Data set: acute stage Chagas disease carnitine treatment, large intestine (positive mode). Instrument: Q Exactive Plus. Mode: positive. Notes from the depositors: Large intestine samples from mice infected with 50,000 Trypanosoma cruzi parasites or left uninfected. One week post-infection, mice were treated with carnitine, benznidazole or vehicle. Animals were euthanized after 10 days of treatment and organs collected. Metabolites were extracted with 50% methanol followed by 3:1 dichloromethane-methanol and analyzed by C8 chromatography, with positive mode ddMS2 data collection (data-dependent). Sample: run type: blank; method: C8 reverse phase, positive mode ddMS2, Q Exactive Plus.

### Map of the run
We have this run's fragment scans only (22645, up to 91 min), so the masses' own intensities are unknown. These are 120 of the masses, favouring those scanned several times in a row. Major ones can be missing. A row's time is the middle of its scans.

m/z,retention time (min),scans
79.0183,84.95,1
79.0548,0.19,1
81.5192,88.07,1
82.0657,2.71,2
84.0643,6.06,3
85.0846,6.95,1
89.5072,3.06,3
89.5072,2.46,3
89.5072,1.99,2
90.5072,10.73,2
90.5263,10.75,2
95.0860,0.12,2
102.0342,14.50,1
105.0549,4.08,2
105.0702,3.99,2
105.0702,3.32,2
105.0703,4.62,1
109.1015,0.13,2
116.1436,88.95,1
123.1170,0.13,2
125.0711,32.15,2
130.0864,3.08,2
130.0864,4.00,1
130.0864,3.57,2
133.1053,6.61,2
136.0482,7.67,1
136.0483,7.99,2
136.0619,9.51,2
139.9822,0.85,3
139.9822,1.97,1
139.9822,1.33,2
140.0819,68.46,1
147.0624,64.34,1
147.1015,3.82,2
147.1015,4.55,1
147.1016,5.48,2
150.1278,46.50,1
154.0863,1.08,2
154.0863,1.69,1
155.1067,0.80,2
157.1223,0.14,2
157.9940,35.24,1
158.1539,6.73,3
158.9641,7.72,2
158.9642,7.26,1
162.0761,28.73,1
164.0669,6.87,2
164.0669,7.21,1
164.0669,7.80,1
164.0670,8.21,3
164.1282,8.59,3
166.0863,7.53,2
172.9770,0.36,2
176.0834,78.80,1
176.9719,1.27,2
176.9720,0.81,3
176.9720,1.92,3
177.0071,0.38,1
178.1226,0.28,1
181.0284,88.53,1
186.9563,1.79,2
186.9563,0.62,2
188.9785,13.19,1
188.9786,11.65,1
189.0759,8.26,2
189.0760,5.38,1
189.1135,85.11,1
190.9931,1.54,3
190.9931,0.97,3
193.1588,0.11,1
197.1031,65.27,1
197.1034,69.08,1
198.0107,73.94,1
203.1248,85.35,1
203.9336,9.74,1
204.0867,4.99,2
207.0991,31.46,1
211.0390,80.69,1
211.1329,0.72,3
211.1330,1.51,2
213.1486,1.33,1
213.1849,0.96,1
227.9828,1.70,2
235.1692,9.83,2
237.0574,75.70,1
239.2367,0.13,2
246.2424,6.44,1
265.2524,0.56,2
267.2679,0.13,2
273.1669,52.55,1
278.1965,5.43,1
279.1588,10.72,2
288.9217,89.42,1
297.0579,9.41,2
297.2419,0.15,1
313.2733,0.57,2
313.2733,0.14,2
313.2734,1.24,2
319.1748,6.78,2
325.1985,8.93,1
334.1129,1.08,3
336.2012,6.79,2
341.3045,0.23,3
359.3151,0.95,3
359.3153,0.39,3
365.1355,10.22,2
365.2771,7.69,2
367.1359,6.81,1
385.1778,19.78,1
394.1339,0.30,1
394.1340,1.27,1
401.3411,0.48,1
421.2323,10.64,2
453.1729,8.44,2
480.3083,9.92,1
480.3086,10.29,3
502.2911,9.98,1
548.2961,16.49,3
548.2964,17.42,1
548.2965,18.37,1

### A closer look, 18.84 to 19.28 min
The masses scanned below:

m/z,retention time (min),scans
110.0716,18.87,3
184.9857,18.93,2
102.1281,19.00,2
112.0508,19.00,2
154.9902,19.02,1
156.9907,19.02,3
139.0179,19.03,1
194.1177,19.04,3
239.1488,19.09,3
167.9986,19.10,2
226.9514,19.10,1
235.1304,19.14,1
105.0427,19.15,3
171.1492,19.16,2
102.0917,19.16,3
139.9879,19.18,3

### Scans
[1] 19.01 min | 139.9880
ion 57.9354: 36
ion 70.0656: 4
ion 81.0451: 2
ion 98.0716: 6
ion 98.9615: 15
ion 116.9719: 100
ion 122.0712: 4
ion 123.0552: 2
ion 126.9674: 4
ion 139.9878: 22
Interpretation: Likely inorganic or metal-containing ion. This scan alone may not settle the call.

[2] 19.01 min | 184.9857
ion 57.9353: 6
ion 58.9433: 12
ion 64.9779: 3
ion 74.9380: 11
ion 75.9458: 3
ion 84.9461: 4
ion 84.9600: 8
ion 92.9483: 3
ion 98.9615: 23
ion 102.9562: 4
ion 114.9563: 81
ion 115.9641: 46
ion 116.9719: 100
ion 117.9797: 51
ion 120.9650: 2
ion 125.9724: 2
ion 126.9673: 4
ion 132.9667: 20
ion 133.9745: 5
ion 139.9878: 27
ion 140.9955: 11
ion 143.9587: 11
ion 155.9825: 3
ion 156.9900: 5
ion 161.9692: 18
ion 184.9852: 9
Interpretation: Likely inorganic or metal-containing ion.

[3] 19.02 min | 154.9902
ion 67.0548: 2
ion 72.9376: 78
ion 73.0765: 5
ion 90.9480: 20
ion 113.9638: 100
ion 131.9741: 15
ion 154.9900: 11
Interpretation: Likely inorganic or metal-containing ion.

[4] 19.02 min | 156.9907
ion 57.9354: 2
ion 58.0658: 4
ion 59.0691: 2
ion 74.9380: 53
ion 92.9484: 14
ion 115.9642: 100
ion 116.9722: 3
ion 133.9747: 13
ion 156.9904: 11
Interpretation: Likely inorganic or metal-containing ion.

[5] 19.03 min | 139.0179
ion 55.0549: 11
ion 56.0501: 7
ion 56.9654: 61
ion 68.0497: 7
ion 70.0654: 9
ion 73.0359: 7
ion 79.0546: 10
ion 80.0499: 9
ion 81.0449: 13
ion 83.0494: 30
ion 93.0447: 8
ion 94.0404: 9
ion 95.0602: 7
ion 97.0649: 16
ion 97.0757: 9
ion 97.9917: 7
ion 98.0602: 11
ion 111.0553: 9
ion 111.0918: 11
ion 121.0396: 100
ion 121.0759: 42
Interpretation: By mass alone: 93.0447 C5H5N2+. No formula scored well. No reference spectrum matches.

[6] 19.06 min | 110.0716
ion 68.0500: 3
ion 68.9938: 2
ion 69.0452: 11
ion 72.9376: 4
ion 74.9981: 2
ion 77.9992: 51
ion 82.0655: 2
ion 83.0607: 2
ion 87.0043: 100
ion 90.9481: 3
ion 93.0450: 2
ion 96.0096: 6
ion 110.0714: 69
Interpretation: C5H8N3+; most likely C5H7N3 as [M+H]+. No structure assigned. Much of the strong signal is not assigned to this ion.

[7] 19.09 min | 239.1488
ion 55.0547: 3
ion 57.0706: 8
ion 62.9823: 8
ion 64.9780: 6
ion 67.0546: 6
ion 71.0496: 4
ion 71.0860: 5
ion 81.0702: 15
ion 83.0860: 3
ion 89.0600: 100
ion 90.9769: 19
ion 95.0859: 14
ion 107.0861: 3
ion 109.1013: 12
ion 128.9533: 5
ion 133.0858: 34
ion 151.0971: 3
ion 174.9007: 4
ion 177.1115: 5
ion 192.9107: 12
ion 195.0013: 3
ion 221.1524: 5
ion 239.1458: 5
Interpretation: Likely pentaethylene glycol, OCCOCCOCCOCCOCCO or a close isomer (C10H22O6, [M+H]+). Likely class: Organooxygen compounds.
Peaks: 177.1115: C8H17O4+ loss of C2H6O2 | 133.0858: C6H13O3+ | 109.1013: C8H13+ | 95.0859: C7H11+ | 89.0600: C4H9O2+ | 81.0702: C6H9+ | 71.0860: C5H11+ | 67.0546: C5H7+ | 57.0706: C4H9+
Ranked candidates for C10H22O6 [M+H]+: pentaethylene glycol, OCCOCCOCCOCCOCCO (0.45) | something else (0.55)

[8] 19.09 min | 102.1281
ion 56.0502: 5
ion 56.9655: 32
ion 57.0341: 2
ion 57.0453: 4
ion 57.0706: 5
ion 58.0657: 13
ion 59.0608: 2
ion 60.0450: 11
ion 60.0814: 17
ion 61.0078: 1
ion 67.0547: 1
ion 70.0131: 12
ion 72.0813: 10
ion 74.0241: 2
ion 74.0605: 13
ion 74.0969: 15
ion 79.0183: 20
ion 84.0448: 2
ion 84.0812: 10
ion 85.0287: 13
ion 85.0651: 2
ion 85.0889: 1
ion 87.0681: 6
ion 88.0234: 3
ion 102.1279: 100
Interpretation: Losses from the precursor: C2H4 to 74.0969, C3H6 to 60.0814, C2H7N to 57.0706. By mass alone: 74.0969 C4H12N+. No formula scored well. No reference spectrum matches.

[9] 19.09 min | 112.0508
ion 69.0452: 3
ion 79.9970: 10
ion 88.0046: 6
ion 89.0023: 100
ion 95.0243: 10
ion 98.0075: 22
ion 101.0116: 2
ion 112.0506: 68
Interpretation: Ion formula probably C4H6N3O+. Much of the strong signal is not assigned to this ion.

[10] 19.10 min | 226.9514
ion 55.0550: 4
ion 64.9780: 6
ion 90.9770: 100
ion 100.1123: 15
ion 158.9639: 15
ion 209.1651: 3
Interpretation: Likely salt cluster ion.

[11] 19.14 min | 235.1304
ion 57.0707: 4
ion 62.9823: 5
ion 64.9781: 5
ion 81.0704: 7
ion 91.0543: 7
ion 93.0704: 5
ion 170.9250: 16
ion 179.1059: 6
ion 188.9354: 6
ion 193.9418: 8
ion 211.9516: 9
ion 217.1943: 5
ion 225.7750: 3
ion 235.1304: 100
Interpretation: Ion formula probably C12H20NaO3+. This spectrum alone may not be enough to confirm it.

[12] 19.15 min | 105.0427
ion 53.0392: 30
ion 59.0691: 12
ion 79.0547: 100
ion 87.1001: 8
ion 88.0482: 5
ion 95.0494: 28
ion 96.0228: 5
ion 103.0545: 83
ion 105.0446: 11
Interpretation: No formula scored well. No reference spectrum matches.

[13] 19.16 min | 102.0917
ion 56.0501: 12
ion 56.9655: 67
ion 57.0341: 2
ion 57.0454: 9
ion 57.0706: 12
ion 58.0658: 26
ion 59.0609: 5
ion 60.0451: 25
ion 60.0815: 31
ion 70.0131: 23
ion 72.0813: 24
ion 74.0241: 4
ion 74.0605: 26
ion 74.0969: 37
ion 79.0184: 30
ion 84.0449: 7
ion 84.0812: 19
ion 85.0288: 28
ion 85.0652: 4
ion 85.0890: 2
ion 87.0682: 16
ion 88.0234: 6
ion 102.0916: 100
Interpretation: Ion formula probably C5H12NO+.
Peaks: 102.0916: C5H12NO+ precursor | 85.0652: C5H9O+ loss of NH3 | 84.0812: C5H10N+ loss of H2O | 74.0969: C4H12N+ loss of CO | 74.0605: C3H8NO+ loss of C2H4 | 72.0813: C4H10N+ loss of CH2O | 60.0815: C3H10N+ loss of C2H2O | 60.0451: C2H6NO+ loss of C3H6 | 58.0658: C3H8N+ loss of C2H4O | 57.0706: C4H9+ loss of CH3NO | 56.0501: C3H6N+ loss of C2H6O

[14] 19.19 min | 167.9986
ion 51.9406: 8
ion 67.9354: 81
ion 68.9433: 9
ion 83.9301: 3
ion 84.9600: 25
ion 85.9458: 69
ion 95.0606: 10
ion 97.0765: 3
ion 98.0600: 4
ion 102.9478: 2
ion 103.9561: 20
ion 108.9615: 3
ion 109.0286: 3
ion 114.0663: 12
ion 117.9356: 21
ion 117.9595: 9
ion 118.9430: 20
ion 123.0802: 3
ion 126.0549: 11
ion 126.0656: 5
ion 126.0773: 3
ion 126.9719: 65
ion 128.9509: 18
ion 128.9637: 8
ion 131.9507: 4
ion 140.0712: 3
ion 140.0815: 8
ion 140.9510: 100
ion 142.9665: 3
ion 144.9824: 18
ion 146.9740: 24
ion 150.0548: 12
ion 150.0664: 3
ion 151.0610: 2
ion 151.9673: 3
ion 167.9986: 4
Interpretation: Likely inorganic or metal-containing ion.

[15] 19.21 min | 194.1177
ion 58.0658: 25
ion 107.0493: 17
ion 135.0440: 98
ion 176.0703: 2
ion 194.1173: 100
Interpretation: Tentatively (4-carboxyphenyl)methyl-trimethylazanium, C[N+](C)(C)Cc1ccc(C(=O)O)cc1 (C11H16NO2, [M]+).
Peaks: 194.1173: C11H16NO2+ precursor | 135.0440: C8H7O2+ loss of C3H9N | 107.0493: C7H7O+ loss of C4H9NO | 58.0658: C3H8N+
Ranked candidates for C11H16NO2 [M]+: (4-carboxyphenyl)methyl-trimethylazanium, C[N+](C)(C)Cc1ccc(C(=O)O)cc1 (0.58) | (3-carboxyphenyl)methyl-trimethylazanium, C[N+](C)(C)Cc1cccc(C(=O)O)c1 (0.06) | something else (0.36)

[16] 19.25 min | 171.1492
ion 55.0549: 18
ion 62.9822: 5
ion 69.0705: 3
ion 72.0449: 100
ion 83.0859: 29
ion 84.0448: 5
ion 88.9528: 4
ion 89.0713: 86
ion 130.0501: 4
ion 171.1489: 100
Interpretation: Tentatively 3-Cyclohexyl-1,1-dimethylurea, CN(C)C(=O)NC1CCCCC1 (C9H18N2O, [M+H]+).
Peaks: 171.1489: C9H19N2O+ precursor | 89.0713: C3H9N2O+ loss of C6H10 | 84.0448: C4H6NO+ loss of C5H13N | 83.0859: C6H11+ loss of C3H8N2O | 72.0449: C3H6NO+ loss of C6H13N | 55.0549: C4H7+
Ranked candidates for C9H18N2O [M+H]+: 3-Cyclohexyl-1,1-dimethylurea, CN(C)C(=O)NC1CCCCC1 (0.55) | something else (0.45)

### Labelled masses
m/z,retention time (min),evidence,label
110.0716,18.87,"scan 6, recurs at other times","probably C5H7N3 [M+H]+ (the spectrum may be mixed) (perhaps background, or a peak's tail)"
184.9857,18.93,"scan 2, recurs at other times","probably an inorganic or metal-containing ion (perhaps background, or a peak's tail)"
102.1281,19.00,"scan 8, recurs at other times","not assigned (perhaps background, or a peak's tail)"
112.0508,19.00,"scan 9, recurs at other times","tentatively C4H6N3O+ (the spectrum may be mixed) (perhaps background, or a peak's tail)"
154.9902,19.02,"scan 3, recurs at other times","probably an inorganic or metal-containing ion (perhaps background, or a peak's tail)"
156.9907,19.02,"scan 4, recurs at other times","probably an inorganic or metal-containing ion (perhaps background, or a peak's tail)"
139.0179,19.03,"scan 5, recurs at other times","not assigned (perhaps background, or a peak's tail)"
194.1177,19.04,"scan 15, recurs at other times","tentatively (4-carboxyphenyl)methyl-trimethylazanium, C11H16NO2 [M]+, usually a lab contaminant (perhaps background, or a peak's tail)"
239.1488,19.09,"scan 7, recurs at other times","likely pentaethylene glycol or an isomer, C10H22O6 [M+H]+, usually a lab contaminant (perhaps background, or a peak's tail)"
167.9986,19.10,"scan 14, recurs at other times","probably an inorganic or metal-containing ion (perhaps background, or a peak's tail)"
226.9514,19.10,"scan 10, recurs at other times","probably a salt cluster ion (perhaps background, or a peak's tail)"
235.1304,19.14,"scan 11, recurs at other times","tentatively C12H20NaO3+ (perhaps background, or a peak's tail)"
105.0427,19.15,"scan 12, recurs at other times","not assigned (perhaps background, or a peak's tail)"
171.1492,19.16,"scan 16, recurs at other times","tentatively 3-Cyclohexyl-1,1-dimethylurea, C9H18N2O [M+H]+ (perhaps background, or a peak's tail)"
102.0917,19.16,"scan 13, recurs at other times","tentatively C5H12NO+ (perhaps background, or a peak's tail)"
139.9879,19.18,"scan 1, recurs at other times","probably an inorganic or metal-containing ion (perhaps background, or a peak's tail)"